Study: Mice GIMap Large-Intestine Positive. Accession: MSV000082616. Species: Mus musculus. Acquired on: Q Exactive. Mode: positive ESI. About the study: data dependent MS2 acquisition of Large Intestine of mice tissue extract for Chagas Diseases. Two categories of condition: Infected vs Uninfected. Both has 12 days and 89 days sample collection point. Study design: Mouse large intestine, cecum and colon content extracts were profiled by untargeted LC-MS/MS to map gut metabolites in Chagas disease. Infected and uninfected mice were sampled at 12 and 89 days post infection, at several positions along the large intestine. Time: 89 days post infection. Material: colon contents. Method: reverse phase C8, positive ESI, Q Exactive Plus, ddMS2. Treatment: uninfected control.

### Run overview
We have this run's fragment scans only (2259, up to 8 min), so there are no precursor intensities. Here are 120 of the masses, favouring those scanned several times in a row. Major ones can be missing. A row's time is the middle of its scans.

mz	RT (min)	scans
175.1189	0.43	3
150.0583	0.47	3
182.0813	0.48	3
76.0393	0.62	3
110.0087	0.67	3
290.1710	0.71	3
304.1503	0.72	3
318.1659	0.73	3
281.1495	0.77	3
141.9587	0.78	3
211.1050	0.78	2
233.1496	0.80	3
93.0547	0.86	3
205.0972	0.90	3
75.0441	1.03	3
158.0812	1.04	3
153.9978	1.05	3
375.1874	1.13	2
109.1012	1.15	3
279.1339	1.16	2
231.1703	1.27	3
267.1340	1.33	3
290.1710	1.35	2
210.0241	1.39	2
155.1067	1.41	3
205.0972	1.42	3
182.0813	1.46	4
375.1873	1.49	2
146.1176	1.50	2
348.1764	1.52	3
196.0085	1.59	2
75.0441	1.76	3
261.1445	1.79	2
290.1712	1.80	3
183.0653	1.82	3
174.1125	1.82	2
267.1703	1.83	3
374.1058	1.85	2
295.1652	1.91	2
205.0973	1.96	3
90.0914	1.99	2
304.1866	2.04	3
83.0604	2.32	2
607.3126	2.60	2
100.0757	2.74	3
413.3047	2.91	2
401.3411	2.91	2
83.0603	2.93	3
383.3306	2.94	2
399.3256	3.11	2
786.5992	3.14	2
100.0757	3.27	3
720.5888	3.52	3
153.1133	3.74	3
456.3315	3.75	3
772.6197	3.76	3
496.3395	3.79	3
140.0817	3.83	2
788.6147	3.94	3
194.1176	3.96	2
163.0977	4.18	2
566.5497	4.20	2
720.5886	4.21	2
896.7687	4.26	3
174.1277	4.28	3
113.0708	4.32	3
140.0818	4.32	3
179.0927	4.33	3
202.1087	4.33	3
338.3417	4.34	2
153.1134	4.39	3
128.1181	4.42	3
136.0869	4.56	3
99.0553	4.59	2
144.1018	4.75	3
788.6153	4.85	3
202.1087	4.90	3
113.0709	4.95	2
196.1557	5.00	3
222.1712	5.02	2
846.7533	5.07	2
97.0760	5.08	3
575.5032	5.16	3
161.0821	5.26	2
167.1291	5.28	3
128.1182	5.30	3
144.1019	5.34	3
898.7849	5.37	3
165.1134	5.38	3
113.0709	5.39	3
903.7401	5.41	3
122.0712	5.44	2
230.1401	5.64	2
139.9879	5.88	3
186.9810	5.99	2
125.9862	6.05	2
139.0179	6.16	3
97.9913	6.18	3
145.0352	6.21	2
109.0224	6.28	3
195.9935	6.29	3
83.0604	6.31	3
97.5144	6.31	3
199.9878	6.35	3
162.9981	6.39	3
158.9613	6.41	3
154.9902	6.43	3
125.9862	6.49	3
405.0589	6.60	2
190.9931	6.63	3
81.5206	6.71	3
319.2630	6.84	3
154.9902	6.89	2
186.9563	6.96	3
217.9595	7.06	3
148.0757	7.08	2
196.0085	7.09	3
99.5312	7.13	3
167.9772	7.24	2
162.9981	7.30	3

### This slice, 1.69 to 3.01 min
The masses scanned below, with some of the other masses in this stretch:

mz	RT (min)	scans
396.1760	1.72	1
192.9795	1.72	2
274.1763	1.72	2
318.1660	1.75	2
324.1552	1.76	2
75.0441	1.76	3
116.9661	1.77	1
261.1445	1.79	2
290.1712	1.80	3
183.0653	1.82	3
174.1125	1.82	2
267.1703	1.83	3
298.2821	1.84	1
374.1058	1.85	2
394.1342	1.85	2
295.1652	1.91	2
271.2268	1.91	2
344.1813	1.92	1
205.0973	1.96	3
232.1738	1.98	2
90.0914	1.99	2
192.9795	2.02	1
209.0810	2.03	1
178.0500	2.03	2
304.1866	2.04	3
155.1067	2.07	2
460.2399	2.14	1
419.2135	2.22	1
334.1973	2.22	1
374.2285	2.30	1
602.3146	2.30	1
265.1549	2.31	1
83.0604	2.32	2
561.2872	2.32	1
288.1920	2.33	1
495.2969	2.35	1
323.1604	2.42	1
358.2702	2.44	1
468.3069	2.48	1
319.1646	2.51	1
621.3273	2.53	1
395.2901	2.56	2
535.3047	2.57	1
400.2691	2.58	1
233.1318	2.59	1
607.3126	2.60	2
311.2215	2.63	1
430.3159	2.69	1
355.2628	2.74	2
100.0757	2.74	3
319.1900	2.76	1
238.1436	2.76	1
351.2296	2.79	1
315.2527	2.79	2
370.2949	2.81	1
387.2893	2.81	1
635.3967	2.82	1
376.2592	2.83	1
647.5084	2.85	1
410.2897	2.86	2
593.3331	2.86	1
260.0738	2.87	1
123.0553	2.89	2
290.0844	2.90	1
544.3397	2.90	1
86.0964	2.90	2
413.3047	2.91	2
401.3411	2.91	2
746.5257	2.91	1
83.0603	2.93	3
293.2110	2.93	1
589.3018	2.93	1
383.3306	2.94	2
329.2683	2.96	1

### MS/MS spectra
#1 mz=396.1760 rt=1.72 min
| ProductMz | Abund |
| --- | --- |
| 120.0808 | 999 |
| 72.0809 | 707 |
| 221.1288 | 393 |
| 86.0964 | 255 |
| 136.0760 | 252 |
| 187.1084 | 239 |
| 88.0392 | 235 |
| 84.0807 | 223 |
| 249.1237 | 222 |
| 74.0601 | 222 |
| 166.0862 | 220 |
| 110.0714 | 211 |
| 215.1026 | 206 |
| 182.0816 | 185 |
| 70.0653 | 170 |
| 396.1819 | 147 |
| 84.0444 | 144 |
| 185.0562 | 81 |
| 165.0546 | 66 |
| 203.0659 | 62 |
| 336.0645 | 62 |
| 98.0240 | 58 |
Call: Likely Thr-Phe-Glu, CC(O)C(N)C(=O)NC(Cc1ccccc1)C(=O)NC(CCC(=O)O)C(=O)O or a close isomer (C18H25N3O7, [M+H]+).
Assigned peaks:
70.0653: C4H8N+
72.0809: C4H10N+
74.0601: C3H8NO+
84.0444: C4H6NO+
84.0807: C5H10N+
86.0964: C5H12N+
88.0392: C3H6NO2+
98.0240: C4H4NO2+
110.0714: C5H8N3+
120.0808: C8H10N+
136.0760: C8H10NO+
165.0546: C9H9O3+
166.0862: C9H12NO2+
182.0816: C9H12NO3+
185.0562: C7H9N2O4+
187.1084: C8H15N2O3+
203.0659: C7H11N2O5+
215.1026: C9H15N2O4+
221.1288: C12H17N2O2+
249.1237: C13H17N2O3+

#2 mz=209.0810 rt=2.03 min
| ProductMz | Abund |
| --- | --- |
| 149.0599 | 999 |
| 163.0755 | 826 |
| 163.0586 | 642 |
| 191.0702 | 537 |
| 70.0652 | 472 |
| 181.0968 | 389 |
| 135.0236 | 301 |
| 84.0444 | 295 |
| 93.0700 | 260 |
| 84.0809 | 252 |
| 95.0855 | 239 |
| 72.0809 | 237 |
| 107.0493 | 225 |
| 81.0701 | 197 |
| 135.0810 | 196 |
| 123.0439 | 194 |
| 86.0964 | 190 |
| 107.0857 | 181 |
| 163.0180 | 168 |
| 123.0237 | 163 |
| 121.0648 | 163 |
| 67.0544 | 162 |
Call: Precursor loses H2O to 191.0702, CH2O2 to 163.0755, C2H4O2 to 149.0599, C2H2O3 to 135.0810. Fragments with one fitting formula: 135.0810 C9H11O+, 123.0439 C7H7O2+, 121.0648 C8H9O+, 107.0857 C8H11+, 107.0493 C7H7O+, 95.0855 C7H11+, 93.0700 C7H9+, 84.0444 C4H6NO+, 81.0701 C6H9+, 72.0809 C4H10N+, 70.0652 C4H8N+, 67.0544 C5H7+. No formula scored well. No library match.

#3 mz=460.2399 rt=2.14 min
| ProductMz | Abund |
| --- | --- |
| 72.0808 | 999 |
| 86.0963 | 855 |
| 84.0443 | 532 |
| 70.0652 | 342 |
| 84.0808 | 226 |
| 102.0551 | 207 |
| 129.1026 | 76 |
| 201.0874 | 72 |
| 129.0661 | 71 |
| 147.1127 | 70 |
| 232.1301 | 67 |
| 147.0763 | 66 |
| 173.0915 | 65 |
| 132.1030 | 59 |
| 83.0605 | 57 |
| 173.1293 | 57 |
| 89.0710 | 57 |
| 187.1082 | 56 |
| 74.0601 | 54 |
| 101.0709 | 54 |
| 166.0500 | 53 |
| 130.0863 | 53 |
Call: Likely formula C19H33N5O8 ([M+H]+, ion C19H34N5O8+).
Assigned peaks:
70.0652: C4H8N+
72.0808: C4H10N+
74.0601: C3H8NO+
83.0605: C4H7N2+
84.0443: C4H6NO+
84.0808: C5H10N+
86.0963: C5H12N+
89.0710: C3H9N2O+
101.0709: C4H9N2O+
102.0551: C4H8NO2+
129.0661: C5H9N2O2+
129.1026: C6H13N2O+
130.0863: C6H12NO2+
147.0763: C5H11N2O3+
147.1127: C6H15N2O2+
166.0500: C8H8NO3+
173.0915: C7H13N2O3+
173.1293: C8H17N2O2+
187.1082: C8H15N2O3+
201.0874: C8H13N2O4+
232.1301: C9H18N3O4+

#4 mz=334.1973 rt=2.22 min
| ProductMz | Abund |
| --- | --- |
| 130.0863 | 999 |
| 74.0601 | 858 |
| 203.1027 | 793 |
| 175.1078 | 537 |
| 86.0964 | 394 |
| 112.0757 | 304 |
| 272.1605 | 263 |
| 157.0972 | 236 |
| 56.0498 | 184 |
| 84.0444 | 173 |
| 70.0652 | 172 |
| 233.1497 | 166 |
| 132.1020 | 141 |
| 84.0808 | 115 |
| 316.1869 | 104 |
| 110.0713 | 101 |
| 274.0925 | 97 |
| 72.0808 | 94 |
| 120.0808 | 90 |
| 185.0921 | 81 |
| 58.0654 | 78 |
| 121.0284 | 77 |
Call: [M+H]+ of C14H27N3O6; a weak lead is Thr-Thr-Leu, CC(C)CC(NC(=O)C(NC(=O)C(N)C(C)O)C(C)O)C(=O)O or something close to it. Likely class: Polypeptides.
Chance of each structure for C14H27N3O6 [M+H]+:
Thr-Thr-Leu, CC(C)CC(NC(=O)C(NC(=O)C(N)C(C)O)C(C)O)C(=O)O 15%
Thr-Thr-Ile, CCC(C)C(NC(=O)C(NC(=O)C(N)C(C)O)C(C)O)C(=O)O 11%
none of these 74%
Assigned peaks:
56.0498: C3H6N+
58.0654: C3H8N+
70.0652: C4H8N+
72.0808: C4H10N+
74.0601: C3H8NO+
84.0444: C4H6NO+
84.0808: C5H10N+
86.0964: C5H12N+
110.0713: C5H8N3+
112.0757: C6H10NO+
120.0808: C8H10N+
121.0284: C7H5O2+
130.0863: C6H12NO2+
132.1020: C6H14NO2+
157.0972: C7H13N2O2+
175.1078: C7H15N2O3+
185.0921: C8H13N2O3+
203.1027: C8H15N2O4+
233.1497: C10H21N2O4+
272.1605: C12H22N3O4+
316.1869: C14H26N3O5+

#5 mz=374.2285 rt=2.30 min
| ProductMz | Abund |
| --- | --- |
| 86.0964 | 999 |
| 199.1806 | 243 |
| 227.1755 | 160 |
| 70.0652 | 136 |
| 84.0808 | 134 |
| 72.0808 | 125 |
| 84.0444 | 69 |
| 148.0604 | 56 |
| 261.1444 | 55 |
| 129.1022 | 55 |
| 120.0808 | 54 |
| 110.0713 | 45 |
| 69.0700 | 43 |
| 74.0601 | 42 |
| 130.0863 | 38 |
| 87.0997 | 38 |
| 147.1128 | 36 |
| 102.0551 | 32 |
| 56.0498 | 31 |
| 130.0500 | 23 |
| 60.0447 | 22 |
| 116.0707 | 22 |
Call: [M+H]+ of C17H31N3O6; a weak lead is Ile-Ile-Glu, CCC(C)C(N)C(=O)NC(C(=O)NC(CCC(=O)O)C(=O)O)C(C)CC or something close to it.
Chance of each structure for C17H31N3O6 [M+H]+:
Ile-Ile-Glu, CCC(C)C(N)C(=O)NC(C(=O)NC(CCC(=O)O)C(=O)O)C(C)CC 16%
Leu-Leu-Glu, CC(C)CC(N)C(=O)NC(CC(C)C)C(=O)NC(CCC(=O)O)C(=O)O 10%
Ile-Leu-Glu, CCC(C)C(N)C(=O)NC(CC(C)C)C(=O)NC(CCC(=O)O)C(=O)O 7%
Leu-Ile-Glu, CCC(C)C(NC(=O)C(N)CC(C)C)C(=O)NC(CCC(=O)O)C(=O)O 5%
none of these 62%
Assigned peaks:
69.0700: C5H9+
70.0652: C4H8N+
72.0808: C4H10N+
74.0601: C3H8NO+
84.0444: C4H6NO+
84.0808: C5H10N+
86.0964: C5H12N+
110.0713: C5H8N3+
120.0808: C8H10N+
129.1022: C6H13N2O+
148.0604: C5H10NO4+
199.1806: C11H23N2O+
227.1755: C12H23N2O2+
261.1444: C11H21N2O5+

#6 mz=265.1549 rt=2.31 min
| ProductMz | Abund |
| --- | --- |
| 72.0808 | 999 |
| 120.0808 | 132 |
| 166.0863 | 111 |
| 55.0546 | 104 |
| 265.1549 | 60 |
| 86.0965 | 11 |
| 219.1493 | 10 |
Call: Likely Valylphenylalanine, CC(C)C(N)C(=O)NC(Cc1ccccc1)C(=O)O or a close isomer (C14H20N2O3, [M+H]+).
Chance of each structure for C14H20N2O3 [M+H]+:
Valylphenylalanine, CC(C)C(N)C(=O)NC(Cc1ccccc1)C(=O)O 38%
none of these 62%
Assigned peaks:
55.0546: C4H7+
72.0808: C4H10N+
120.0808: C8H10N+
166.0863: C9H12NO2+
265.1549: C14H21N2O3+ (precursor)

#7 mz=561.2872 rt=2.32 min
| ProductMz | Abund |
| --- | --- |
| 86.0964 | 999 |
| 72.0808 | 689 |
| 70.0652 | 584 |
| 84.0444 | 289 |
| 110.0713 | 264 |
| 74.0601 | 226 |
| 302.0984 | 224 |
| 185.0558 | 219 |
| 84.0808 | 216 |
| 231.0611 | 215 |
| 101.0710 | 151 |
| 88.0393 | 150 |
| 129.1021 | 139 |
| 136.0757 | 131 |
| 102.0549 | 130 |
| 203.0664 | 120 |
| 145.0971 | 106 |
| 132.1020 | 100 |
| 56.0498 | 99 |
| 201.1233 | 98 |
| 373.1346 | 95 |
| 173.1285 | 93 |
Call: Fragments with one fitting formula: 173.1285 C8H17N2O2+, 145.0971 C6H13N2O2+, 136.0757 C8H10NO+, 132.1020 C6H14NO2+, 129.1021 C6H13N2O+, 110.0713 C5H8N3+, 102.0549 C4H8NO2+, 101.0710 C4H9N2O+, 88.0393 C3H6NO2+, 86.0964 C5H12N+, 84.0808 C5H10N+, 84.0444 C4H6NO+, 74.0601 C3H8NO+, 72.0808 C4H10N+, 70.0652 C4H8N+, 56.0498 C3H6N+. Candidate ion formulas, none certain: C23H41N6O10+, score 0.15. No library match.

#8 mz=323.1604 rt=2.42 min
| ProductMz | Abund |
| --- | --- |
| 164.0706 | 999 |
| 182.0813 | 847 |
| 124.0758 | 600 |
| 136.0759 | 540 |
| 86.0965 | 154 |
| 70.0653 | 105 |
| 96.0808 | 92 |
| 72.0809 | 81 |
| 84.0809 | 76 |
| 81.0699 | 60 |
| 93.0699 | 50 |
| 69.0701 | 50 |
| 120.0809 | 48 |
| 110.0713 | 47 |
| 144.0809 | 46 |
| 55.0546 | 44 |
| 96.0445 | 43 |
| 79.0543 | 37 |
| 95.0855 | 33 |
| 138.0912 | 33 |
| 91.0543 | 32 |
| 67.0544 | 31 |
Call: Tentative composition C16H23N2O5+. This ion alone may not settle the call.
Assigned peaks:
55.0546: C4H7+
69.0701: C5H9+
70.0653: C4H8N+
72.0809: C4H10N+
81.0699: C6H9+
84.0809: C5H10N+
86.0965: C5H12N+
93.0699: C7H9+
96.0445: C5H6NO+
96.0808: C6H10N+
120.0809: C8H10N+
124.0758: C7H10NO+
136.0759: C8H10NO+
144.0809: C10H10N+
164.0706: C9H10NO2+
182.0813: C9H12NO3+

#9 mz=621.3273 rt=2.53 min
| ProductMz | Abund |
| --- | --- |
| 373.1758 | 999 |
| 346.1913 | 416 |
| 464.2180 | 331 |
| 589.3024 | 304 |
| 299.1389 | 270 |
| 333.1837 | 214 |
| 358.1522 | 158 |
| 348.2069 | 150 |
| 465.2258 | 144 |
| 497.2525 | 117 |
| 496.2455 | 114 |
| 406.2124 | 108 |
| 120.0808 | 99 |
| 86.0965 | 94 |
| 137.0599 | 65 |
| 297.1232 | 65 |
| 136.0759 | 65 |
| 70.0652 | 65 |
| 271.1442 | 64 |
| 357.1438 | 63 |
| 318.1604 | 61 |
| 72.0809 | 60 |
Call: Likely formula C34H44N4O7 ([M+H]+, ion C34H45N4O7+).
Chance of each structure for C34H44N4O7 [M+H]+:
CCC1=C(C)C(Cc2[nH]c(C=C3N=C(C=C4NC(=O)C(C)C4C(C)OC)C(C)=C3CCC(=O)O)c(CCC(=O)O)c2C)NC1=O (in silico) 8%
CCC1=C(C)C(=O)NC1Cc1[nH]c(C=C2N=C(C=C3NC(=O)C(C)C3C(C)OC)C(C)=C2CCC(=O)O)c(CCC(=O)O)c1C (in silico) 5%
none of these 87%
Assigned peaks:
70.0652: C4H8N+
72.0809: C4H10N+
86.0965: C5H12N+
120.0808: C8H10N+
136.0759: C8H10NO+
137.0599: C8H9O2+
271.1442: C16H19N2O2+
297.1232: C17H17N2O3+
299.1389: C17H19N2O3+
318.1604: C20H20N3O+
346.1913: C22H24N3O+
348.2069: C22H26N3O+
357.1438: C19H21N2O5+
358.1522: C19H22N2O5+•
373.1758: C20H25N2O5+
406.2124: C24H28N3O3+
464.2180: C26H30N3O5+
497.2525: C29H37O7+
589.3024: C33H41N4O6+

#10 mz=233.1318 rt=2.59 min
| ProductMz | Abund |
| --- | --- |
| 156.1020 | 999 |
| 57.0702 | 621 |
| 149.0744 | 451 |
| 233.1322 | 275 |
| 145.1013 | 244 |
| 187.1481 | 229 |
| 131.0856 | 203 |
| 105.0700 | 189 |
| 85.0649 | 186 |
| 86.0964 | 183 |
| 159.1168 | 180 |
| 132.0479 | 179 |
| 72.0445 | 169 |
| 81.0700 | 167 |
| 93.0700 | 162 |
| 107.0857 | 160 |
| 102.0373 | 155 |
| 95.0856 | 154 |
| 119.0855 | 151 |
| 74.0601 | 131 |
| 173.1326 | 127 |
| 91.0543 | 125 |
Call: Fragments with one fitting formula: 159.1168 C12H15+, 156.1020 C8H14NO2+, 145.1013 C11H13+, 131.0856 C10H11+, 119.0855 C9H11+, 107.0857 C8H11+, 105.0700 C8H9+, 95.0856 C7H11+, 93.0700 C7H9+, 91.0543 C7H7+, 86.0964 C5H12N+, 85.0649 C5H9O+, 81.0700 C6H9+, 74.0601 C3H8NO+, 72.0445 C3H6NO+, 57.0702 C4H9+. Candidate ion formulas, none certain: C10H21N2O2S+, score 0.36. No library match.

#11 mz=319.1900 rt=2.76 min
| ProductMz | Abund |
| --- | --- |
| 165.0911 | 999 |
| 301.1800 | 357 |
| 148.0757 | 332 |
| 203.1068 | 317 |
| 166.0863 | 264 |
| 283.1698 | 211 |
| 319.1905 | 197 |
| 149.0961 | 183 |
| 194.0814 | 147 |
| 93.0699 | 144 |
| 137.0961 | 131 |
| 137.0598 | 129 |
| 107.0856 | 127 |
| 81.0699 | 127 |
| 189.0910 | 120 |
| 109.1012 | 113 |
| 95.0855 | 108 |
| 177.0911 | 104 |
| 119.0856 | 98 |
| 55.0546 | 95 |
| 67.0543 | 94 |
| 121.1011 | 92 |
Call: Likely formula C19H26O4 ([M+H]+, ion C19H27O4+).
Chance of each structure for C19H26O4 [M+H]+:
Cc1c(C)c2c(c(C)c1O)C=CC(C)(CCCC(C)C(=O)O)O2 (in silico) 12%
none of these 88%
Assigned peaks:
55.0546: C4H7+
67.0543: C5H7+
81.0699: C6H9+
93.0699: C7H9+
95.0855: C7H11+
107.0856: C8H11+
109.1012: C8H13+
119.0856: C9H11+
121.1011: C9H13+
137.0598: C8H9O2+
137.0961: C9H13O+
149.0961: C10H13O+
165.0911: C10H13O2+
177.0911: C11H13O2+
189.0910: C12H13O2+
203.1068: C13H15O2+
283.1698: C19H23O2+
301.1800: C19H25O3+
319.1905: C19H27O4+ (precursor)

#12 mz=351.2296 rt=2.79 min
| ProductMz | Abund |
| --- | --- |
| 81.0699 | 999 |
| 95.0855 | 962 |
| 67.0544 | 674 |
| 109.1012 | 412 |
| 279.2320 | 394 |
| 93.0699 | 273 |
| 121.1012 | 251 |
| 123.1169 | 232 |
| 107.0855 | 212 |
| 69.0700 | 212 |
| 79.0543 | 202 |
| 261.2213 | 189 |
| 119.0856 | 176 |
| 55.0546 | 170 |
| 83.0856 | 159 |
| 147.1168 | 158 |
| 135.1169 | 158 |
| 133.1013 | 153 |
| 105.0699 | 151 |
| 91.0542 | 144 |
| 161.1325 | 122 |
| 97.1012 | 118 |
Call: Fragments with one fitting formula: 161.1325 C12H17+, 147.1168 C11H15+, 135.1169 C10H15+, 133.1013 C10H13+, 123.1169 C9H15+, 121.1012 C9H13+, 119.0856 C9H11+, 109.1012 C8H13+, 107.0855 C8H11+, 105.0699 C8H9+, 97.1012 C7H13+, 95.0855 C7H11+, 93.0699 C7H9+, 91.0542 C7H7+, 83.0856 C6H11+, 81.0699 C6H9+, 79.0543 C6H7+, 69.0700 C5H9+, 67.0544 C5H7+, 55.0546 C4H7+. No formula scored well. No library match.

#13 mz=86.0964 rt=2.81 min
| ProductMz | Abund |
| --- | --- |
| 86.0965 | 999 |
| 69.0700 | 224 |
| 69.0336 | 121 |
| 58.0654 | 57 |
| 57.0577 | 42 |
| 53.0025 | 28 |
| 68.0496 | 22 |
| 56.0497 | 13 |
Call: Likely formula C5H11N ([M+H]+, ion C5H12N+).
Chance of each structure for C5H11N [M+H]+:
pentan-2-imine, CCCC(C)=N 11%
Piperidine, C1CCNCC1 10%
none of these 79%
Assigned peaks:
56.0497: C3H6N+
58.0654: C3H8N+
69.0700: C5H9+
86.0965: C5H12N+ (precursor)

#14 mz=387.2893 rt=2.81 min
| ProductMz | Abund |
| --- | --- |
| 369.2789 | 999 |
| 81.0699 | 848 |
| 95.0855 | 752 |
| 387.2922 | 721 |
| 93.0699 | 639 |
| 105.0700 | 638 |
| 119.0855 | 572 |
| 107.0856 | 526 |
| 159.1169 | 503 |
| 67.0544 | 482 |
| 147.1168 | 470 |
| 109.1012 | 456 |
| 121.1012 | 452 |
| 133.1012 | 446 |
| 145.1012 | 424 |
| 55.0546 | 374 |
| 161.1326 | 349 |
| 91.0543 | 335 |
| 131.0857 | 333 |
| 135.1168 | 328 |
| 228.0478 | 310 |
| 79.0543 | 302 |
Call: Precursor loses H2O to 369.2789. Fragments with one fitting formula: 161.1326 C12H17+, 159.1169 C12H15+, 147.1168 C11H15+, 145.1012 C11H13+, 135.1168 C10H15+, 133.1012 C10H13+, 131.0857 C10H11+, 121.1012 C9H13+, 119.0855 C9H11+, 109.1012 C8H13+, 107.0856 C8H11+, 105.0700 C8H9+, 95.0855 C7H11+, 93.0699 C7H9+, 91.0543 C7H7+, 81.0699 C6H9+, 79.0543 C6H7+, 67.0544 C5H7+, 55.0546 C4H7+. No formula scored well. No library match.

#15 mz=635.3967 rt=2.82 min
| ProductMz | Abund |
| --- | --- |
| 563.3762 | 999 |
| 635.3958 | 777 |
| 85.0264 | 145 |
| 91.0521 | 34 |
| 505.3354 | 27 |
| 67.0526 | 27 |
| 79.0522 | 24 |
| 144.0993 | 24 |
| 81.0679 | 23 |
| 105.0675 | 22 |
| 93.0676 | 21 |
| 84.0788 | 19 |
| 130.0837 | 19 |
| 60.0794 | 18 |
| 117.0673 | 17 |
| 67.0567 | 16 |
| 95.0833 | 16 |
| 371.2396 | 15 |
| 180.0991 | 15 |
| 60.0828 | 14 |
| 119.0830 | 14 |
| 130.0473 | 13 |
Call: Likely formula C30H60O12 ([M+Na]+, ion C30H60NaO12+). This ion alone may not settle the call.
Assigned peaks:
85.0264: C2H6NaO2+
563.3762: C27H56NaO10+
635.3958: C30H60NaO12+ (precursor)

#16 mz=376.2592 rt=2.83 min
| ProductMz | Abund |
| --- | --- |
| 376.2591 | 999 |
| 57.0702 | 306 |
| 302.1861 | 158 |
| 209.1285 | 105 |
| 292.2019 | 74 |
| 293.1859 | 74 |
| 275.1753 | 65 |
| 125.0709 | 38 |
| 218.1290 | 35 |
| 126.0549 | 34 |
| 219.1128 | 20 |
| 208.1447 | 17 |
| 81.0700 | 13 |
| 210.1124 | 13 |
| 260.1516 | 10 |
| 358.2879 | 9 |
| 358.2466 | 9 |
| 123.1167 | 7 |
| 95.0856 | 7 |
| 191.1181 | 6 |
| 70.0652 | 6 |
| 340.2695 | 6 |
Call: [M+H]+ of C21H33N3O3, probably CC(C)(C)C(=O)Nc1cc(NC(=O)C(C)(C)C)cc(NC(=O)C(C)(C)C)c1.
Chance of each structure for C21H33N3O3 [M+H]+:
CC(C)(C)C(=O)Nc1cc(NC(=O)C(C)(C)C)cc(NC(=O)C(C)(C)C)c1 75%
none of these 25%
Assigned peaks:
57.0702: C4H9+ (*C(C)(C)C)
81.0700: C6H9+
125.0709: C6H9N2O+
126.0549: C6H8NO2+
208.1447: C11H18N3O+
209.1285: C11H17N2O2+
210.1124: C11H16NO3+
218.1290: C12H16N3O+
219.1128: C12H15N2O2+
275.1753: C16H23N2O2+ (*c1cc(NC(=O)C(C)(C)C)cc(NC(=O)C(C)(C)C)c1)
292.2019: C16H26N3O2+ (*Nc1cc(NC(=O)C(C)(C)C)cc(NC(=O)C(C)(C)C)c1)
293.1859: C16H25N2O3+
302.1861: C17H24N3O2+
376.2591: C21H34N3O3+ (precursor)

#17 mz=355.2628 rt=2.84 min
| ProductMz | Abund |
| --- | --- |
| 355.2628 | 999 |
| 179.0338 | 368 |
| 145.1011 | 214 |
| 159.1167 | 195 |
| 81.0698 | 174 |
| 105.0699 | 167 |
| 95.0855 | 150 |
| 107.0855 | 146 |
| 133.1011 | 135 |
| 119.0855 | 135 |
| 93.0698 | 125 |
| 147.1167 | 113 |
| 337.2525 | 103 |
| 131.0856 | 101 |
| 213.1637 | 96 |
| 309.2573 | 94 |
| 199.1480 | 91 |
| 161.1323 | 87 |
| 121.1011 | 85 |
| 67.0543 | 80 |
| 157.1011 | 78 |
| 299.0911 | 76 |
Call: The ion is C24H35O2+. Possibly formed in the source.
Assigned peaks:
67.0543: C5H7+
81.0698: C6H9+
93.0698: C7H9+
95.0855: C7H11+
105.0699: C8H9+
107.0855: C8H11+
119.0855: C9H11+
121.1011: C9H13+
131.0856: C10H11+
133.1011: C10H13+
145.1011: C11H13+
147.1167: C11H15+
157.1011: C12H13+
159.1167: C12H15+
161.1323: C12H17+
199.1480: C15H19+
213.1637: C16H21+
309.2573: C23H33+
337.2525: C24H33O+
355.2628: C24H35O2+ (precursor)

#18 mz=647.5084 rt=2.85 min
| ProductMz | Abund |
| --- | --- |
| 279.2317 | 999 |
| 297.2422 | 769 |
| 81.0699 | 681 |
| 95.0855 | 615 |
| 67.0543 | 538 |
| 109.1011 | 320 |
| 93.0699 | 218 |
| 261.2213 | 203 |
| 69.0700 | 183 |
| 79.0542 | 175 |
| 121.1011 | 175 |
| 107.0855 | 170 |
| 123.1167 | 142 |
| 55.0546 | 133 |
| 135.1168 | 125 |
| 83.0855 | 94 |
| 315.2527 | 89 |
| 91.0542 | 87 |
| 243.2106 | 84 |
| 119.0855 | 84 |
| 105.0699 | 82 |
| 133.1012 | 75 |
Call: Candidate ion formulas, none certain: C36H71O9+, score 0.81. If right, neutral C36H70O9, [M+H]+. Assuming C36H71O9+: fragment formulas: 315.2527 C18H35O4+, 297.2422 C18H33O3+, 279.2317 C18H31O2+, 261.2213 C18H29O+, 243.2106 C18H27+, 135.1168 C10H15+, 133.1012 C10H13+, 123.1167 C9H15+, 121.1011 C9H13+, 119.0855 C9H11+, 109.1011 C8H13+, 107.0855 C8H11+, 105.0699 C8H9+, 95.0855 C7H11+, 93.0699 C7H9+, 91.0542 C7H7+, 83.0855 C6H11+, 81.0699 C6H9+, 79.0542 C6H7+, 69.0700 C5H9+, 67.0543 C5H7+, 55.0546 C4H7+. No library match.

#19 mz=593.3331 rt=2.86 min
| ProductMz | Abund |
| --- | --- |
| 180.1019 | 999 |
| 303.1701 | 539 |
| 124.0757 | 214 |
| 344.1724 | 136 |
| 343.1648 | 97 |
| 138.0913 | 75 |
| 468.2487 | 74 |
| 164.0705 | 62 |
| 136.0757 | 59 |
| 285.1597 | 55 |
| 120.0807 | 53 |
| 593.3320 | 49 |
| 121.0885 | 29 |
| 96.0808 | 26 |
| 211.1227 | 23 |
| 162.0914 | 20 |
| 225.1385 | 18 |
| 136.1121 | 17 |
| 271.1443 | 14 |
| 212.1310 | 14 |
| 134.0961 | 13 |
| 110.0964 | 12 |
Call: [M+H]+ of C33H44N4O6, probably Urobilinogen, CCC1=C(C)C(Cc2[nH]c(Cc3[nH]c(CC4NC(=O)C(C)=C4CC)c(C)c3CCC(=O)O)c(CCC(=O)O)c2C)NC1=O. Likely class: Tetrapyrroles and derivatives.
Chance of each structure for C33H44N4O6 [M+H]+:
Urobilinogen, CCC1=C(C)C(Cc2[nH]c(Cc3[nH]c(CC4NC(=O)C(C)=C4CC)c(C)c3CCC(=O)O)c(CCC(=O)O)c2C)NC1=O 71%
CCC1=C(C)C(Cc2[nH]c(Cc3[nH]c(CC4NC(=O)C(CC)=C4C)c(C)c3CCC(=O)O)c(CCC(=O)O)c2C)NC1=O 6%
none of these 23%
Assigned peaks:
120.0807: C8H10N+
124.0757: C7H10NO+
136.0757: C8H10NO+
138.0913: C8H12NO+
164.0705: C9H10NO2+
180.1019: C10H14NO2+
285.1597: C17H21N2O2+
303.1701: C17H23N2O3+
343.1648: C19H23N2O4+
344.1724: C19H24N2O4+•
468.2487: C26H34N3O5+
593.3320: C33H45N4O6+ (precursor)

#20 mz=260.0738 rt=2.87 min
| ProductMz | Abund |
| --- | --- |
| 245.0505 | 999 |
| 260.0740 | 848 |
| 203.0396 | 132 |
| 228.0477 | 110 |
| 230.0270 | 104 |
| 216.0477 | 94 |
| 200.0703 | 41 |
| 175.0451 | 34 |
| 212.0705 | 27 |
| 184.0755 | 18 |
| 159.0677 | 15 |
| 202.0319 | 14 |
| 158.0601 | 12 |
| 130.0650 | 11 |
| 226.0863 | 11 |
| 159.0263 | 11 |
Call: Likely formula C14H13NO2S ([M+H]+, ion C14H14NO2S+).
Assigned peaks:
200.0703: C12H10NO2+
203.0396: C11H9NOS+•
216.0477: C12H10NOS+
228.0477: C13H10NOS+
230.0270: C12H8NO2S+
245.0505: C13H11NO2S+•
260.0740: C14H14NO2S+ (precursor)

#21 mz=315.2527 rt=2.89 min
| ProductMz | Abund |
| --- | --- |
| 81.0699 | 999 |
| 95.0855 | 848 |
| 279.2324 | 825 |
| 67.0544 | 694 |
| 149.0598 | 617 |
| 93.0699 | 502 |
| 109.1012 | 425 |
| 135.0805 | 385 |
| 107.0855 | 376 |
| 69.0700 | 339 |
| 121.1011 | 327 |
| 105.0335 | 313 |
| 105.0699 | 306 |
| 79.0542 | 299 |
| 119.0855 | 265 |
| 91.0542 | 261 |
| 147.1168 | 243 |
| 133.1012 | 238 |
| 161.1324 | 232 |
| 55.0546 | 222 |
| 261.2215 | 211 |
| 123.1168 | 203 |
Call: Tentatively the lipid FA 18:1;O2 (C18H34O4, [M+H]+).
Assigned peaks:
55.0546: C4H7+
67.0544: C5H7+
69.0700: C5H9+
79.0542: C6H7+
81.0699: C6H9+
91.0542: C7H7+
93.0699: C7H9+
95.0855: C7H11+
105.0335: C7H5O+
105.0699: C8H9+
107.0855: C8H11+
109.1012: C8H13+
119.0855: C9H11+
121.1011: C9H13+
123.1168: C9H15+
133.1012: C10H13+
135.0805: C9H11O+
147.1168: C11H15+
161.1324: C12H17+
261.2215: C18H29O+
279.2324: C18H31O2+

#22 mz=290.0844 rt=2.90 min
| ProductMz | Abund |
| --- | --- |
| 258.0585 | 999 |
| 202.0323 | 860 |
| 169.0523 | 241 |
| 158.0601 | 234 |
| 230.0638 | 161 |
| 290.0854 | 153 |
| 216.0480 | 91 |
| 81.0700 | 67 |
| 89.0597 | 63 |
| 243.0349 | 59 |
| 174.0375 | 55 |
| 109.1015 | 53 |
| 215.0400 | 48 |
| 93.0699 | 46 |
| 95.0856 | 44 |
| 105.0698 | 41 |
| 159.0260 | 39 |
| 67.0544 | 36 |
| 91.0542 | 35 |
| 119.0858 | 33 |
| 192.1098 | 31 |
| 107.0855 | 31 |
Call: Likely formula C15H15NO3S ([M+H]+, ion C15H16NO3S+).
Assigned peaks:
81.0700: C6H9+
93.0699: C7H9+
95.0856: C7H11+
105.0698: C8H9+
158.0601: C10H8NO+
169.0523: C11H7NO+•
174.0375: C10H8NS+
202.0323: C11H8NOS+
216.0480: C12H10NOS+
230.0638: C13H12NOS+
258.0585: C14H12NO2S+
290.0854: C15H16NO3S+ (precursor)

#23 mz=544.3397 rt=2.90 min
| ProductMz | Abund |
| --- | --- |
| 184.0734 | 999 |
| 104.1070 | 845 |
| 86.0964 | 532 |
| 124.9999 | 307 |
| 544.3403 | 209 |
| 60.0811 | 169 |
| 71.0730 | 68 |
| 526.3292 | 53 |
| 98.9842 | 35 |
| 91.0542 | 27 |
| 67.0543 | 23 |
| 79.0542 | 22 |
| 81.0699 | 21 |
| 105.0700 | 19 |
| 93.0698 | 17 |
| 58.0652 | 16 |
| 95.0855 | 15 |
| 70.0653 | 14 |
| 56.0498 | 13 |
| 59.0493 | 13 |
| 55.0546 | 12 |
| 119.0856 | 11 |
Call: Tentative composition C26H52NNaO7P+. This ion alone may not settle the call.
Assigned peaks:
60.0811: C3H10N+
86.0964: C5H12N+
104.1070: C5H14NO+
544.3403: C26H52NNaO7P+ (precursor)

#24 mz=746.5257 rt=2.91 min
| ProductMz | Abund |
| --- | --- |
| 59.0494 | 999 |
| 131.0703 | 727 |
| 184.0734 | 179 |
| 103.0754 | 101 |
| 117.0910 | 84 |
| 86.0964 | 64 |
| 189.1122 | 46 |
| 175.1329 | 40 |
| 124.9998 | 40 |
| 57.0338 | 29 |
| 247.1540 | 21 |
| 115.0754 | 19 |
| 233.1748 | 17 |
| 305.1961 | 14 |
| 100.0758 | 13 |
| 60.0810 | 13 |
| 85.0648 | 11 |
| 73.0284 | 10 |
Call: Likely formula C36H72O14 ([M+NH4]+, ion C36H76NO14+). Likely class: Organooxygen compounds.
Chance of each structure for C36H72O14 [M+NH4]+:
CC(O)COC(C)COC(C)COC(C)COC(C)COC(C)COC(C)COC(C)COC(C)COC(C)COC(C)COCCC(=O)O 7%
CC(O)COC(C)COC(C)COC(C)COC(C)COC(C)COC(C)COC(C)COC(C)COC(C)COC(C)COC(C)C(=O)O (in silico) 5%
none of these 88%
Assigned peaks:
59.0494: C3H7O+
103.0754: C5H11O2+
117.0910: C6H13O2+
131.0703: C6H11O3+
175.1329: C9H19O3+
189.1122: C9H17O4+

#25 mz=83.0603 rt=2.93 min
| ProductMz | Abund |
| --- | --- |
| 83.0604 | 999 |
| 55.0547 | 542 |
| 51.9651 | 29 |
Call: The ion is C4H7N2+. A better scan would help confirm this.

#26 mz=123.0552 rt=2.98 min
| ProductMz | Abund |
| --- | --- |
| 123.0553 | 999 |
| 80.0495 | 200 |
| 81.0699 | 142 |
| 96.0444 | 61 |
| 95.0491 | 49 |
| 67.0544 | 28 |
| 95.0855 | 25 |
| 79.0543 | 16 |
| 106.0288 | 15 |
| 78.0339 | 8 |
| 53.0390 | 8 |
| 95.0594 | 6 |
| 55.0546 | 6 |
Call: [M+H]+ of C6H6N2O; a weak lead is Nicotinamide, NC(=O)c1cccnc1 or something close to it.
Chance of each structure for C6H6N2O [M+H]+:
Nicotinamide, NC(=O)c1cccnc1 40%
none of these 60%
Assigned peaks:
67.0544: C5H7+
78.0339: C5H4N+
80.0495: C5H6N+
96.0444: C5H6NO+
106.0288: C6H4NO+
123.0553: C6H7N2O+ (precursor)

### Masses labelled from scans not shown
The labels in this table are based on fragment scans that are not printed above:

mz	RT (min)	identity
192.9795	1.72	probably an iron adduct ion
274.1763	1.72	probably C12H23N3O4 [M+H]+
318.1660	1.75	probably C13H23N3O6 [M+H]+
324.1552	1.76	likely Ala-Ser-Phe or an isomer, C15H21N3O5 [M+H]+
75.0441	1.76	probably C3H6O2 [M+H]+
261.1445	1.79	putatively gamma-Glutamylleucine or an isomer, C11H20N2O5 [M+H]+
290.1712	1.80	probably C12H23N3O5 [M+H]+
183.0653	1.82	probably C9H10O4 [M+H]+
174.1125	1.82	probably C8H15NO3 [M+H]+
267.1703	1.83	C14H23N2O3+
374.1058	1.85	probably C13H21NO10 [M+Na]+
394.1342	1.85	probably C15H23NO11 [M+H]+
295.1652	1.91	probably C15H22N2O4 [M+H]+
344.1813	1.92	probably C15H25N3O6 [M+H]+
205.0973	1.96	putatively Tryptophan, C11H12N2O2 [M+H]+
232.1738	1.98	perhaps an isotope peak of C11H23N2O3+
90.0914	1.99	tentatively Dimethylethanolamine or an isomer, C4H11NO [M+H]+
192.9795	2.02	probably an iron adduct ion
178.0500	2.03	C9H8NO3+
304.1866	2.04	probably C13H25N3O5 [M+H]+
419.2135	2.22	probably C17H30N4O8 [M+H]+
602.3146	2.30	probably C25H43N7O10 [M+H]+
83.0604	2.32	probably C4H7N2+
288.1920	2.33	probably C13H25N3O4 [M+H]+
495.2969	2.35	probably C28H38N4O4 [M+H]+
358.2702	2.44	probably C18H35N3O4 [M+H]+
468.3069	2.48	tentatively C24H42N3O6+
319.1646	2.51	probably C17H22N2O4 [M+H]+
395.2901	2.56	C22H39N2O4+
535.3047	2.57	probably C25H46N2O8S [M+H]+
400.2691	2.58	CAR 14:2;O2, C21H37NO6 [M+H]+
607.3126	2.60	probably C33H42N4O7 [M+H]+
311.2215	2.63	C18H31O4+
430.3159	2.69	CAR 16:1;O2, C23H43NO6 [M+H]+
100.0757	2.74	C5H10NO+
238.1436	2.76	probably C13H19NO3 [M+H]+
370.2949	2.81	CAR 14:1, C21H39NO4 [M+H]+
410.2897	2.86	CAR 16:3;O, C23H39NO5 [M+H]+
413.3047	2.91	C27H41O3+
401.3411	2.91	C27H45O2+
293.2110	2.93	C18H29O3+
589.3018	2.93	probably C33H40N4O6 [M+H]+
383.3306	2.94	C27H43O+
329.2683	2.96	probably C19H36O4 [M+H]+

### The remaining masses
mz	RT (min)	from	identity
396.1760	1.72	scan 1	likely Thr-Phe-Glu or an isomer, C18H25N3O7 [M+H]+
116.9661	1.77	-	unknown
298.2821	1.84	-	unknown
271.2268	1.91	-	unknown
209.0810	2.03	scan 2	unknown
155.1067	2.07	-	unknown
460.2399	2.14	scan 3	probably C19H33N5O8 [M+H]+
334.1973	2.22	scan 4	tentatively Thr-Thr-Leu or an isomer, C14H27N3O6 [M+H]+
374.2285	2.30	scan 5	tentatively Ile-Ile-Glu or an isomer, C17H31N3O6 [M+H]+
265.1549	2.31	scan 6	likely Valylphenylalanine or an isomer, C14H20N2O3 [M+H]+
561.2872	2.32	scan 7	unknown
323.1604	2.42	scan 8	tentatively C16H23N2O5+
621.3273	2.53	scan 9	probably C34H44N4O7 [M+H]+
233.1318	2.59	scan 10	unknown
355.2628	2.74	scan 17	C24H35O2+
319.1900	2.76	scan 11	probably C19H26O4 [M+H]+
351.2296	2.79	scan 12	unknown
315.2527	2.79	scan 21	tentatively FA 18:1;O2, C18H34O4 [M+H]+
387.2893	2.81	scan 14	unknown
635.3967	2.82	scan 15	probably C30H60O12 [M+Na]+
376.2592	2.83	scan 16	likely CC(C)(C)C(=O)Nc1cc(NC(=O)C(C)(C)C)cc(NC(=O)C(C)(C)C)c1, C21H33N3O3 [M+H]+, usually a lab contaminant
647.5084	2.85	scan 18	unknown
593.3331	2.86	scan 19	likely Urobilinogen, C33H44N4O6 [M+H]+
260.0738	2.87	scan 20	probably C14H13NO2S [M+H]+
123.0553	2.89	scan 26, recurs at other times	tentatively Nicotinamide or an isomer, C6H6N2O [M+H]+ (perhaps background, or a peak's tail)
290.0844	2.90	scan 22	probably C15H15NO3S [M+H]+
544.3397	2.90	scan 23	tentatively C26H52NNaO7P+
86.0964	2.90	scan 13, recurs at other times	probably C5H11N [M+H]+ (perhaps background, or a peak's tail)
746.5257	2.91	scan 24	probably C36H72O14 [M+NH4]+
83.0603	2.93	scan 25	probably C4H7N2+